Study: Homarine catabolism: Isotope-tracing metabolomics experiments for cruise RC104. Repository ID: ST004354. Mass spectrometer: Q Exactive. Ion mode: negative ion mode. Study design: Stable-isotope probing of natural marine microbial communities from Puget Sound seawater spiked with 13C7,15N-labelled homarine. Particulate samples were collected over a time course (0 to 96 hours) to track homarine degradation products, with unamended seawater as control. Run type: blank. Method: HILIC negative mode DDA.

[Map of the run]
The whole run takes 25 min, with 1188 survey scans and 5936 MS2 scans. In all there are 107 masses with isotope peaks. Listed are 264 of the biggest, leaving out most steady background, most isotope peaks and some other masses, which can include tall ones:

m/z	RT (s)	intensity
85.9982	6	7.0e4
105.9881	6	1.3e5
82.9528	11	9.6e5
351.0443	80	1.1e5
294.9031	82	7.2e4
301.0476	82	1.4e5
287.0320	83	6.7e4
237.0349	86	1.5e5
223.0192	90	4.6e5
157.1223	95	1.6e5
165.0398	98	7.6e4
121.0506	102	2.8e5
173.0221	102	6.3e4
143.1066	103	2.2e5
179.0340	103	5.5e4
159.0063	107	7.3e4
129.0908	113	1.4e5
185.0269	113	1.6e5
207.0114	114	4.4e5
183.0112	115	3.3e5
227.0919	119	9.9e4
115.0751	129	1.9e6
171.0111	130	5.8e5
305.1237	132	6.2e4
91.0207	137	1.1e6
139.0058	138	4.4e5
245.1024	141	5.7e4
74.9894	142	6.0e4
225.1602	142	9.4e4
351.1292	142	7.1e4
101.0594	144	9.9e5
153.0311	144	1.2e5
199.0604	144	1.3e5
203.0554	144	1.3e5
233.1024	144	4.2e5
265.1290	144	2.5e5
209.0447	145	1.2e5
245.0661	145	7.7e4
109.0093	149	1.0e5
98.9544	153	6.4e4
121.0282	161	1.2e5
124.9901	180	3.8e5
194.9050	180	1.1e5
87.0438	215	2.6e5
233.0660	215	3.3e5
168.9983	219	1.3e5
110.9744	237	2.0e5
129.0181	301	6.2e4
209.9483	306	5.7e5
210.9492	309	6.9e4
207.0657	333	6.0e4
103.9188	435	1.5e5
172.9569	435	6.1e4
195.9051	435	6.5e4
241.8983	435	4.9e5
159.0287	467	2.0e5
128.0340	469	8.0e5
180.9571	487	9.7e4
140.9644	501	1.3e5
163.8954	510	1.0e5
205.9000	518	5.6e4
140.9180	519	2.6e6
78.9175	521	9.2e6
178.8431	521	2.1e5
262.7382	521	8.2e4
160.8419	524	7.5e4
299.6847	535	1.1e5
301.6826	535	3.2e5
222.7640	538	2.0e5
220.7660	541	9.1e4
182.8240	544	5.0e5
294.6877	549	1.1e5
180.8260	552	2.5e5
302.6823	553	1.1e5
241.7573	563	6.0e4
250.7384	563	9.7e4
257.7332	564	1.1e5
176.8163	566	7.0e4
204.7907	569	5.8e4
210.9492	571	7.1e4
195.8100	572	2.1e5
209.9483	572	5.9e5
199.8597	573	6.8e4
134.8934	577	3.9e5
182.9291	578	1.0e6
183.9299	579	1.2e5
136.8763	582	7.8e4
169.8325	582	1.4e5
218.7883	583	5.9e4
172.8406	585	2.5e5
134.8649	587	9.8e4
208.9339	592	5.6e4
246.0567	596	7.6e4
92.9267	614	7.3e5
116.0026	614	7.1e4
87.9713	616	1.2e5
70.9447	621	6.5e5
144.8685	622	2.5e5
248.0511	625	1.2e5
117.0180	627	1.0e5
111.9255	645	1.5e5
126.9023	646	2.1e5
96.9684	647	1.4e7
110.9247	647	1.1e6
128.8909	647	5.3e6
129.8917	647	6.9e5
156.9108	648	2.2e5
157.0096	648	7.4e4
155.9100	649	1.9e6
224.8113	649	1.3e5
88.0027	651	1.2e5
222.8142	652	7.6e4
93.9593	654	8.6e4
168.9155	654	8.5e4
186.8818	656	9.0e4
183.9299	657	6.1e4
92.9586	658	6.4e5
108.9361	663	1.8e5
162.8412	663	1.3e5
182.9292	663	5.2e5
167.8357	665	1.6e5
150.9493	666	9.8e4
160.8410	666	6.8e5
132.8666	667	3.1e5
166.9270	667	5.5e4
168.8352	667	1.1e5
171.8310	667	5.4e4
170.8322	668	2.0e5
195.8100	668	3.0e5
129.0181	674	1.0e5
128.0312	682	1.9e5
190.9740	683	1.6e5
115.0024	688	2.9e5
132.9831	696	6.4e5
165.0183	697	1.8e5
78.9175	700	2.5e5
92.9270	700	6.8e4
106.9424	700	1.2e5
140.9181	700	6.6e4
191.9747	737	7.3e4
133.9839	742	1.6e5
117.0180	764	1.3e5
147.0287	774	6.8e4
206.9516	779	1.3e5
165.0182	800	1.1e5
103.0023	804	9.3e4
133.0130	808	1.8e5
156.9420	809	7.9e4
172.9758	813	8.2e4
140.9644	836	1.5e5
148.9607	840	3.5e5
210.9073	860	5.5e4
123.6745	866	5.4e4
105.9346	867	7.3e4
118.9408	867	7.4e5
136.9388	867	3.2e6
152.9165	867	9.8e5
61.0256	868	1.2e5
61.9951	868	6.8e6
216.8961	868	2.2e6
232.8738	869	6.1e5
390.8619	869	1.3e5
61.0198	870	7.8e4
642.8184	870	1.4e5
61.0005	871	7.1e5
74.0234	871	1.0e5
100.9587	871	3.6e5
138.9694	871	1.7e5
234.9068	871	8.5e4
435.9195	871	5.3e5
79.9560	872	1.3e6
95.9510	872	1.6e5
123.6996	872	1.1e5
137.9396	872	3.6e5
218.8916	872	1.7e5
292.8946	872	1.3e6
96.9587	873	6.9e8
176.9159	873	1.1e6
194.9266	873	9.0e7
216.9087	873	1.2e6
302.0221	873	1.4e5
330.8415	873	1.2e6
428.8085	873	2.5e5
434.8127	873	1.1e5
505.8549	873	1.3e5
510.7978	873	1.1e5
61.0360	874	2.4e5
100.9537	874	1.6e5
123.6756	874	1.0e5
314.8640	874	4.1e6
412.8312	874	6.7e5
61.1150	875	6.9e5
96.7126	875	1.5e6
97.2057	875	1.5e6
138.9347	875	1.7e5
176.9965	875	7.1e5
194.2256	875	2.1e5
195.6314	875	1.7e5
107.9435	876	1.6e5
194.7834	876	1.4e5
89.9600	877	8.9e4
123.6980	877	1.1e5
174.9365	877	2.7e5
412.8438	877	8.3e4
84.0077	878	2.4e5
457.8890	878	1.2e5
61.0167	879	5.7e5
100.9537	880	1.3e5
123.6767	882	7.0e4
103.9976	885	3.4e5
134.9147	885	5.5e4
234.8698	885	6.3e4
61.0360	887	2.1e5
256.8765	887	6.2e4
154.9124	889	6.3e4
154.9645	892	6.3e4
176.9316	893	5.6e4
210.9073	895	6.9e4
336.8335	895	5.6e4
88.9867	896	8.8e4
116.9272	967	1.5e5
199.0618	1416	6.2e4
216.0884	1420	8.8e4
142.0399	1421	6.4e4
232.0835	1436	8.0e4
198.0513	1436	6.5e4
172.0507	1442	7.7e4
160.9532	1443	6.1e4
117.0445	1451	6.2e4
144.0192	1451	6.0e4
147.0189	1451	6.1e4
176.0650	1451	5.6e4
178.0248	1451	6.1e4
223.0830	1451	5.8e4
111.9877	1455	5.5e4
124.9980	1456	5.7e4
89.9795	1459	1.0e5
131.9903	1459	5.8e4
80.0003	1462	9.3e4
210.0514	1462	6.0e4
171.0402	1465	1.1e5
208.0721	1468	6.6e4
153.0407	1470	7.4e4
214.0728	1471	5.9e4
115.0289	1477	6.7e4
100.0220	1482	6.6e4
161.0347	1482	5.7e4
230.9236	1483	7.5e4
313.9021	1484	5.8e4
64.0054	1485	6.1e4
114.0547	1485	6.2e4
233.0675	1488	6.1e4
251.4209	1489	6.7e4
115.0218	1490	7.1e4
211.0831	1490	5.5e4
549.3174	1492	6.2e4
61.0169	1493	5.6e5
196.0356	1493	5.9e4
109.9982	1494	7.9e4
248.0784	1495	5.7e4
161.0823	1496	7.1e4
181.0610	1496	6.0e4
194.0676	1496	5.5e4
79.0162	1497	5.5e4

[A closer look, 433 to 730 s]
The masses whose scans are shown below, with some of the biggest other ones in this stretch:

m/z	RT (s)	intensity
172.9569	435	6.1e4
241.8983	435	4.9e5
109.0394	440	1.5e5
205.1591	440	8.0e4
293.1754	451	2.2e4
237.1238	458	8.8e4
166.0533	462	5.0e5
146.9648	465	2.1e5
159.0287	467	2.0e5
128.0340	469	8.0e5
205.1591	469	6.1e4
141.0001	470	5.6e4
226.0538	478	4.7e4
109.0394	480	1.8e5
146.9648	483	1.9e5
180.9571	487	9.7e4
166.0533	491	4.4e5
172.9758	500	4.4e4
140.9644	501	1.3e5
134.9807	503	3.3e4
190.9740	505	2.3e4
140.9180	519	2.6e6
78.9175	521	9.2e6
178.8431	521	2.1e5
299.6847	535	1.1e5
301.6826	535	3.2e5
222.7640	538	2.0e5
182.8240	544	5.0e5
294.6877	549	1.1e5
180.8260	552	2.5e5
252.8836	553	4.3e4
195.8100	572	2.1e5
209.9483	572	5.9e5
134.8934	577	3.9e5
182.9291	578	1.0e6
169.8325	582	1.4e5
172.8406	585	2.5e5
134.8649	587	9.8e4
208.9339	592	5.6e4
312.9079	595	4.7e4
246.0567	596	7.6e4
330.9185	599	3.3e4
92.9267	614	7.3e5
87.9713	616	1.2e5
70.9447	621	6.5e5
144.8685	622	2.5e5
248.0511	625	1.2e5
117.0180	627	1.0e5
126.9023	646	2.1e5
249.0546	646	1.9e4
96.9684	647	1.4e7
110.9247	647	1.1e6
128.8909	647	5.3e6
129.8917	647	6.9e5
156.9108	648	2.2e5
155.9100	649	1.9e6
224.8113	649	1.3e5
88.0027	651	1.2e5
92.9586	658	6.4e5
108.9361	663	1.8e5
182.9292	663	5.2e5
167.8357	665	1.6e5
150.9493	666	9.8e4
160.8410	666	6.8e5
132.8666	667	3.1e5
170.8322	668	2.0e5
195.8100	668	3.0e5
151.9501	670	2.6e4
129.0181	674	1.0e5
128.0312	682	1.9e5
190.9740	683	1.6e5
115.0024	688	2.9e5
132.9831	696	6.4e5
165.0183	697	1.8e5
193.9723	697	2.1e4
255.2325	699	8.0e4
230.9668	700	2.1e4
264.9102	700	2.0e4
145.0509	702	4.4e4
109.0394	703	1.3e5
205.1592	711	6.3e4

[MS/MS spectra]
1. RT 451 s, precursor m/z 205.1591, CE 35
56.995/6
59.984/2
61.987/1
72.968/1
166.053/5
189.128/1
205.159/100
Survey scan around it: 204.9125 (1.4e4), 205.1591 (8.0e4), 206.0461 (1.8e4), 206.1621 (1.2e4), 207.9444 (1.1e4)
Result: Tentative composition C14H21O-. A better scan would help confirm this.

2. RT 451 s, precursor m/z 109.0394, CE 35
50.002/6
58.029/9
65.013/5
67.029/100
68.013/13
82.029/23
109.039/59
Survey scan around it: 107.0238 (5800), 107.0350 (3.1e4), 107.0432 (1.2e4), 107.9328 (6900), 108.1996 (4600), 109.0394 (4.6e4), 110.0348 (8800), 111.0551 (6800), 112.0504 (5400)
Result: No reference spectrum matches. Formula: undetermined. Precursor loses HCN to 82.029, C2H2O to 67.029.

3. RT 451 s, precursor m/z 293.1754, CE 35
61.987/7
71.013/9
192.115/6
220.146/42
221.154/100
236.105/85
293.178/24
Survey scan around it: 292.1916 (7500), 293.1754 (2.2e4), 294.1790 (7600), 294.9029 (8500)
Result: Ion formula C17H25O4-; adduct and structure open. A better scan would help confirm this.

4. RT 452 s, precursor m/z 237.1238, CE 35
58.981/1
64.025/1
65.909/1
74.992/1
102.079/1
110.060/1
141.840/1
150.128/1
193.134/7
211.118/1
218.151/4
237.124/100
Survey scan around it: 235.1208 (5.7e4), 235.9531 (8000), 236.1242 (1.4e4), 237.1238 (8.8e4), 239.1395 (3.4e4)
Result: Tentative composition C12H17N2O3-. A better scan would help confirm this.

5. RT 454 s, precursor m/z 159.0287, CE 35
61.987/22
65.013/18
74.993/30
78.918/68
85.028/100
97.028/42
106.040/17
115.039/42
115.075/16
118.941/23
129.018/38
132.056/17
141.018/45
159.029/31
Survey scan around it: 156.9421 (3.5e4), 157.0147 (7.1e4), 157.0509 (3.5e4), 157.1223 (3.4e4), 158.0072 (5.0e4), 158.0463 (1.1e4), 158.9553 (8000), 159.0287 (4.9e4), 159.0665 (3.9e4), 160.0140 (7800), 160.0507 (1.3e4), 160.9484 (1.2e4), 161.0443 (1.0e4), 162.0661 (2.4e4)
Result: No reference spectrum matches. Formula: undetermined. Precursor loses H2O to 141.018, CH2O to 129.018, CO2 to 115.039, C2H2O3 to 85.028.

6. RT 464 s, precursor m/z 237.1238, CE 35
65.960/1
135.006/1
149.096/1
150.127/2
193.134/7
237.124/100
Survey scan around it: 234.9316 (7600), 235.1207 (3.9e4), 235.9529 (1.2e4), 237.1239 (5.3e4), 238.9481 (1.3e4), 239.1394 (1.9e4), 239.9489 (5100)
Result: Tentative composition C12H17N2O3-. A better scan would help confirm this.

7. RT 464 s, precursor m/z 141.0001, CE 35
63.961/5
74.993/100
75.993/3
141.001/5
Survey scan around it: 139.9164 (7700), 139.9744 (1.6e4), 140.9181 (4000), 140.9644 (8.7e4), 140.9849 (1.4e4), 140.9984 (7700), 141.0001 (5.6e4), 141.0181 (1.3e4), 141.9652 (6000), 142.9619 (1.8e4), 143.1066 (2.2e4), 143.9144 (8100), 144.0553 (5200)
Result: Reads as inorganic or metal-containing ion. A better scan would help confirm this. Estimated probability 0.78. The spectrum may be mixed.

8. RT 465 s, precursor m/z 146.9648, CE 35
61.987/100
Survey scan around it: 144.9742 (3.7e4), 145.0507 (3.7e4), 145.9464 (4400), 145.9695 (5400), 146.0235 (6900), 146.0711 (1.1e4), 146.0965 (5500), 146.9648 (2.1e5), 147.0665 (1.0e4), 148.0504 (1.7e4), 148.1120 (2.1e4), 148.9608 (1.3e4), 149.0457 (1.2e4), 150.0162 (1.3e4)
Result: Reads as inorganic or metal-containing ion. A better scan would help confirm this. Estimated probability 0.78.

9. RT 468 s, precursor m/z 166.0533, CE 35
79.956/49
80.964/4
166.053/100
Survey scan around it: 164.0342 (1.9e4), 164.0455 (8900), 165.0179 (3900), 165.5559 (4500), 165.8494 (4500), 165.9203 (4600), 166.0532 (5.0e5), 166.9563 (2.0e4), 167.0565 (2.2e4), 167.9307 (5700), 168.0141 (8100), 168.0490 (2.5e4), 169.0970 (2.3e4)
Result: Reads as inorganic or metal-containing ion. A better scan would help confirm this. Estimated probability 0.78.

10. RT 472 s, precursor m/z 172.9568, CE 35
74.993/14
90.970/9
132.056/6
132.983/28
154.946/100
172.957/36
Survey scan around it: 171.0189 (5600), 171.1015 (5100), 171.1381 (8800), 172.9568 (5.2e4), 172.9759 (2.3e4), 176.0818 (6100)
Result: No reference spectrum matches. Tentative formulas, best first: C7H3Cl2O- 0.13. Precursor loses H2O to 154.946.

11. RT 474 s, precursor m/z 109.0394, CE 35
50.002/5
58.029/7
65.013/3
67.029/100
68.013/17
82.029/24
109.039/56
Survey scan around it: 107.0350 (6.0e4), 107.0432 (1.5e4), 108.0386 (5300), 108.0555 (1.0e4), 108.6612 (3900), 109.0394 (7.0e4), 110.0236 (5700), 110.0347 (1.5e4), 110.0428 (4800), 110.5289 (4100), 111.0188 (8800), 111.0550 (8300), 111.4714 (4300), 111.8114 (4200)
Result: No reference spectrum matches. Formula: undetermined. Precursor loses HCN to 82.029, C2H2O to 67.029.

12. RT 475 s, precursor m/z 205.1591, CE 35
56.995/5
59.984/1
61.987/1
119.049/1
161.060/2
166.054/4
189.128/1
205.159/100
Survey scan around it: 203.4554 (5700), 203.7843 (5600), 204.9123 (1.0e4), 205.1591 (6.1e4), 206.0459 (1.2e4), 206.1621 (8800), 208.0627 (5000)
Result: Tentative composition C14H21O-. A better scan would help confirm this.

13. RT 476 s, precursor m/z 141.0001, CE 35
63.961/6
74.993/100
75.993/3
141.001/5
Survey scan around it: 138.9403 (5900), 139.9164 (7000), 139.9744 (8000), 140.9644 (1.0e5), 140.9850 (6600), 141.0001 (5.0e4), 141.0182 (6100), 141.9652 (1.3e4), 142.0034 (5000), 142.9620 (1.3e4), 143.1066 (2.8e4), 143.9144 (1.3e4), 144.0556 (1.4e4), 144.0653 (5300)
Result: Reads as inorganic or metal-containing ion. A better scan would help confirm this. Estimated probability 0.78. The spectrum may be mixed.

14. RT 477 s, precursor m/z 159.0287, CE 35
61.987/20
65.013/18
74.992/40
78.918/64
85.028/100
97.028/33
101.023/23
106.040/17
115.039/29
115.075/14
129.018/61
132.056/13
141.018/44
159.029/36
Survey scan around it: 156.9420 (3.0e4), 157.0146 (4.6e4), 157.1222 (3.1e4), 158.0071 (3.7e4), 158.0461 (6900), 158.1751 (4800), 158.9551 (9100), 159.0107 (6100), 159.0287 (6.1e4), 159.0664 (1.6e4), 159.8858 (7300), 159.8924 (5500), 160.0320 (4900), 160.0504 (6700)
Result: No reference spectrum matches. Formula: undetermined. Precursor loses H2O to 141.018, CH2O to 129.018, CO2 to 115.039, C2H2O3 to 85.028.

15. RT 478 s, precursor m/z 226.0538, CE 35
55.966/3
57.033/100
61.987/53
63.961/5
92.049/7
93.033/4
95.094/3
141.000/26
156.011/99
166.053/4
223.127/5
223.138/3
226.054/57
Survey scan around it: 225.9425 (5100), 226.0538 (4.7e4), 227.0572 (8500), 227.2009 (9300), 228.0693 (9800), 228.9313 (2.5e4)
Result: Tentative composition C10H12NO3S-.

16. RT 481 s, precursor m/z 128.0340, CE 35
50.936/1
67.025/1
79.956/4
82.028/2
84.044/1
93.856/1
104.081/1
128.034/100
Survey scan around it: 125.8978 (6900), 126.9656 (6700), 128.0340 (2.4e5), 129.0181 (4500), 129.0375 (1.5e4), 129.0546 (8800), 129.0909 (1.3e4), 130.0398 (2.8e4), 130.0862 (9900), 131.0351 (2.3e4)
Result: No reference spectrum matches. Formula: undetermined. Precursor loses CO2 to 84.044, CH2O2 to 82.028.

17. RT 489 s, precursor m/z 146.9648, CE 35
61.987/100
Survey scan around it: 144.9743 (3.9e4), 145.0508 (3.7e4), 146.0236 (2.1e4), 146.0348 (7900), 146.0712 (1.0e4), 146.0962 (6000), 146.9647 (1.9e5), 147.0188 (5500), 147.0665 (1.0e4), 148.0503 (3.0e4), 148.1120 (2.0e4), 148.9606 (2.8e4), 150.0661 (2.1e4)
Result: Reads as inorganic or metal-containing ion. A better scan would help confirm this. Estimated probability 0.78.

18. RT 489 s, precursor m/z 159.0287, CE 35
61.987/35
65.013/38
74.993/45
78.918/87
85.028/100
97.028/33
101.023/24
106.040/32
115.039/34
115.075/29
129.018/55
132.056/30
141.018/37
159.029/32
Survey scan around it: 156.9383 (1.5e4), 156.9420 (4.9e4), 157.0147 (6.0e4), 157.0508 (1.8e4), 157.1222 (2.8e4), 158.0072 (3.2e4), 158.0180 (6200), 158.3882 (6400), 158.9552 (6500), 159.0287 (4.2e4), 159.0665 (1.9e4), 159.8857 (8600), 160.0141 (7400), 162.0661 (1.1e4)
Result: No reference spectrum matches. Formula: undetermined. Precursor loses H2O to 141.018, CH2O to 129.018, CO2 to 115.039, C2H2O3 to 85.028.

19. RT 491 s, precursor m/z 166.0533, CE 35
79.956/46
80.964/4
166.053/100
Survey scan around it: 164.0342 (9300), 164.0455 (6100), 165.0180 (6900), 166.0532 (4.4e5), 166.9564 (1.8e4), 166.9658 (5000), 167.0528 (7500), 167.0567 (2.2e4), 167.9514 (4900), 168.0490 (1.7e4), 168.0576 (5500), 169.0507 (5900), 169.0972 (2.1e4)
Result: Reads as inorganic or metal-containing ion. A better scan would help confirm this. Estimated probability 0.78.

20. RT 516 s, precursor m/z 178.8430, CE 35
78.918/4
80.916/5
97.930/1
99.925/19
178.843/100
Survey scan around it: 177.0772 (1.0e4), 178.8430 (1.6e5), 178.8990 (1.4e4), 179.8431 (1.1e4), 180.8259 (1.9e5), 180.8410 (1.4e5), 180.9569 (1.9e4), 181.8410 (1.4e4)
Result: Reads as inorganic or metal-containing ion. Estimated probability 0.80.

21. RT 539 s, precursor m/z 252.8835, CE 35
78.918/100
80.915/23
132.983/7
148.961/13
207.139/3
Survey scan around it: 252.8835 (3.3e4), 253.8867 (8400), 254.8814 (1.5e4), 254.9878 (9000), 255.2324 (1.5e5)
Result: Reads as inorganic or metal-containing ion. Estimated probability 0.65.

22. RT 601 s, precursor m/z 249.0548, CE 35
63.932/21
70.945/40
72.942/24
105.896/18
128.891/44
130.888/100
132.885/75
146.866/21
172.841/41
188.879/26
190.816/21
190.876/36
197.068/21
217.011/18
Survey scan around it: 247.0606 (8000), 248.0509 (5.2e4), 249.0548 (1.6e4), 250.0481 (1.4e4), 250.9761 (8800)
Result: Tentative composition C8H13N2O5S-.

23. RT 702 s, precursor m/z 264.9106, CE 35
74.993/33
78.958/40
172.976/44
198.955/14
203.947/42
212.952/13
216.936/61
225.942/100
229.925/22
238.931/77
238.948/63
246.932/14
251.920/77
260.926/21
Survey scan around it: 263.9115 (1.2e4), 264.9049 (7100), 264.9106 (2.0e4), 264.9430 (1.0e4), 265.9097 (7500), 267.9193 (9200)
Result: Reads as inorganic or metal-containing ion. Estimated probability 0.80.

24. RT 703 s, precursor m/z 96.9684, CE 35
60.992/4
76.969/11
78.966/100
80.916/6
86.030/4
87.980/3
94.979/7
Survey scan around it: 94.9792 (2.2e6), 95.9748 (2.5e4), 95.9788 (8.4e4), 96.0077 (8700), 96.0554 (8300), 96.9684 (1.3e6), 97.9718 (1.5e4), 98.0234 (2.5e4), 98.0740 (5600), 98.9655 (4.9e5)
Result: Reads as inorganic or metal-containing ion. Estimated probability 0.80.

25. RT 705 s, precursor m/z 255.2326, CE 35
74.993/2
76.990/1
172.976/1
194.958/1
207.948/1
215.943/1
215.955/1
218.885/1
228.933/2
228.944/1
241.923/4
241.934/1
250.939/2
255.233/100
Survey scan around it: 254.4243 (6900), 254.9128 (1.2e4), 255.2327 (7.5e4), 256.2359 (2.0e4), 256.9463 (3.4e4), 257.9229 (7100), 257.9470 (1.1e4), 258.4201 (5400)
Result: Ion formula C16H31O2-; adduct and structure open.

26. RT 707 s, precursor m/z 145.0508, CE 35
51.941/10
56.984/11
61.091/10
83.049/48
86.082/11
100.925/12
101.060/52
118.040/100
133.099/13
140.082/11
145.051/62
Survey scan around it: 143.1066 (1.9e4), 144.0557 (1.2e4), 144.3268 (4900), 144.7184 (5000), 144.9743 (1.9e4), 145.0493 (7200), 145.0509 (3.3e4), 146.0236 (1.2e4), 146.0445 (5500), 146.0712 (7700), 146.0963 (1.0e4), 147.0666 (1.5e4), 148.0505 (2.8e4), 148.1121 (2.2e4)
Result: Tentative composition C6H9O4-. A better scan would help confirm this. Some main peaks are unassigned, so the spectrum may be mixed.

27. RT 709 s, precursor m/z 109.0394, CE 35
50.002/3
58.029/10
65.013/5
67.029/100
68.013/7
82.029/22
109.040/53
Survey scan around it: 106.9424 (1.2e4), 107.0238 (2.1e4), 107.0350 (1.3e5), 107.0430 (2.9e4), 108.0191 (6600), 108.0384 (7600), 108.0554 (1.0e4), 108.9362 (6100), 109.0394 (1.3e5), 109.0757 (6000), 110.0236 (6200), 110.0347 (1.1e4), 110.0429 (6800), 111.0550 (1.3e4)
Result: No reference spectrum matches. Formula: undetermined. Precursor loses HCN to 82.029, C2H2O to 67.029.

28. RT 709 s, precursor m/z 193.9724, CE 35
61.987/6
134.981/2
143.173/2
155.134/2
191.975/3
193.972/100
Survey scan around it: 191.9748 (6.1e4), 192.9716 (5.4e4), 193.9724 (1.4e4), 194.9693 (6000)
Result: Reads as inorganic or metal-containing ion. Estimated probability 0.65.

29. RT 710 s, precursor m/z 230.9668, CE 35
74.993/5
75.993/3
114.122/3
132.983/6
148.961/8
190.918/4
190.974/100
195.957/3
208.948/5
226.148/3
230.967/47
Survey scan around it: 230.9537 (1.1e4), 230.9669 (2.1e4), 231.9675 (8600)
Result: Reads as inorganic or metal-containing ion. Estimated probability 0.80.

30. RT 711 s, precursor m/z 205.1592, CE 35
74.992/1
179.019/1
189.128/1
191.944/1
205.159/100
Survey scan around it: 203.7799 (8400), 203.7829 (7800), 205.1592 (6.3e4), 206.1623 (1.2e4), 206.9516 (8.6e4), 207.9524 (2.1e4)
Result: Tentative composition C14H21O-. A better scan would help confirm this.

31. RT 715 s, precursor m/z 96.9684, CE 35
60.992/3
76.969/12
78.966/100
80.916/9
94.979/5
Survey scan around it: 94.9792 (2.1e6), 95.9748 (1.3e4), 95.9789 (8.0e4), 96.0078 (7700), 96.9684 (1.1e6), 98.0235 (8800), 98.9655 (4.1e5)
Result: Reads as inorganic or metal-containing ion. Estimated probability 0.80.

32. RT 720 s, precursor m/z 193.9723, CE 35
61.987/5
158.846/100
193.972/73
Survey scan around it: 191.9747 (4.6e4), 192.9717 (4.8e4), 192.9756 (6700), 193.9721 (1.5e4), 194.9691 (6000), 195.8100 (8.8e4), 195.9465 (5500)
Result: Reads as inorganic or metal-containing ion. Estimated probability 0.80.

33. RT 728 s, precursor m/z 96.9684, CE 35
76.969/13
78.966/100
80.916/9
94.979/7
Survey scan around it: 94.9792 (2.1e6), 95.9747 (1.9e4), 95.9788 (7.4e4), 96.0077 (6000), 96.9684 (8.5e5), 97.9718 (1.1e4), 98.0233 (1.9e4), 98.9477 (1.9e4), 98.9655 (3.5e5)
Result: Reads as inorganic or metal-containing ion. Estimated probability 0.80.

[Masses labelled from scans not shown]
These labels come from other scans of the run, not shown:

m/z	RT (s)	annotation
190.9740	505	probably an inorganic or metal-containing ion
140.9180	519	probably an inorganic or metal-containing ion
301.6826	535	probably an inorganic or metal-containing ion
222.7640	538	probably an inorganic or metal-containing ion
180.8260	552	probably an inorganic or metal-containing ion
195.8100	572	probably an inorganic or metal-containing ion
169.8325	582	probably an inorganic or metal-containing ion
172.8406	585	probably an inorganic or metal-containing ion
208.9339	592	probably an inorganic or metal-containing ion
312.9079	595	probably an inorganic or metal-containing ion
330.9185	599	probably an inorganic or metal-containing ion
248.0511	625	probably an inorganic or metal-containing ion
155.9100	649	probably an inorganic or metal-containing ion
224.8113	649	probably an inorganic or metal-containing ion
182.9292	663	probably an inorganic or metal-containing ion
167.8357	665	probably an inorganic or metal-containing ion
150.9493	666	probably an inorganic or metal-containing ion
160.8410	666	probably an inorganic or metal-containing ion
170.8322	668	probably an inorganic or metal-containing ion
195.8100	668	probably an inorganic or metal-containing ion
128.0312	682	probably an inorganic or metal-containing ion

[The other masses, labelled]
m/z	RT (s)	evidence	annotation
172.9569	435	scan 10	unknown
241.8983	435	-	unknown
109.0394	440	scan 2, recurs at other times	unknown (perhaps background, or a peak's tail)
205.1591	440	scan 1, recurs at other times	tentatively C14H21O- (perhaps background, or a peak's tail)
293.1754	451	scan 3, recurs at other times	probably C17H25O4- (perhaps background, or a peak's tail)
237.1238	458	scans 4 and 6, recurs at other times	tentatively C12H17N2O3- (perhaps background, or a peak's tail)
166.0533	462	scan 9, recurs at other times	probably an inorganic or metal-containing ion (perhaps background, or a peak's tail)
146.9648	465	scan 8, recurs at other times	probably an inorganic or metal-containing ion (perhaps background, or a peak's tail)
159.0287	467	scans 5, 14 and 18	unknown
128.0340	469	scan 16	unknown
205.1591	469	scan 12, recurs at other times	tentatively C14H21O- (perhaps background, or a peak's tail)
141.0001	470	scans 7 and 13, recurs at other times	probably an inorganic or metal-containing ion (perhaps background, or a peak's tail)
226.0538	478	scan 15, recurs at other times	tentatively C10H12NO3S- (perhaps background, or a peak's tail)
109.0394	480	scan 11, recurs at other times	unknown (perhaps background, or a peak's tail)
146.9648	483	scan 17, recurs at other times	probably an inorganic or metal-containing ion (perhaps background, or a peak's tail)
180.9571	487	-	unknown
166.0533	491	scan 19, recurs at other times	probably an inorganic or metal-containing ion (perhaps background, or a peak's tail)
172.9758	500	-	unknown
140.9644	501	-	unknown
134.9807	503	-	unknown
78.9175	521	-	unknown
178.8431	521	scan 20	probably an inorganic or metal-containing ion
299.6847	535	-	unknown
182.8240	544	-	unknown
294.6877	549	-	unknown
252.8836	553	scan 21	probably an inorganic or metal-containing ion
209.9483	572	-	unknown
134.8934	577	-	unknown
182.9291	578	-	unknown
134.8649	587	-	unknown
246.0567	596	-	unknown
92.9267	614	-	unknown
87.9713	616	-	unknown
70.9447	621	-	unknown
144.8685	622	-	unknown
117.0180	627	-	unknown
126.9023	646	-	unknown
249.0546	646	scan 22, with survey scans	probably an isotope peak of 248.0511, and not the ion that its scan alone suggests
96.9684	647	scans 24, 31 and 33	probably an inorganic or metal-containing ion
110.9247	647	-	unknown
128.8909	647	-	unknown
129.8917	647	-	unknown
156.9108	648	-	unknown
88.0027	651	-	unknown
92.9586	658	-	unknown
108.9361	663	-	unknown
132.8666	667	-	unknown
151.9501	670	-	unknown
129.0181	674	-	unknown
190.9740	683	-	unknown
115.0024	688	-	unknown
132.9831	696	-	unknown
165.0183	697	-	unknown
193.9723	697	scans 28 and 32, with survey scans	probably an isotope peak of 191.9747
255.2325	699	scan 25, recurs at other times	probably C16H31O2- (perhaps background, or a peak's tail)
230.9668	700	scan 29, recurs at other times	probably an inorganic or metal-containing ion (perhaps background, or a peak's tail)
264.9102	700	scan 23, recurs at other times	probably an inorganic or metal-containing ion (perhaps background, or a peak's tail)
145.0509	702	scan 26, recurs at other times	tentatively C6H9O4- (the spectrum may be mixed) (perhaps background, or a peak's tail)
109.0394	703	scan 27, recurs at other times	unknown (perhaps background, or a peak's tail)
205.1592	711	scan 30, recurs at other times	tentatively C14H21O- (perhaps background, or a peak's tail)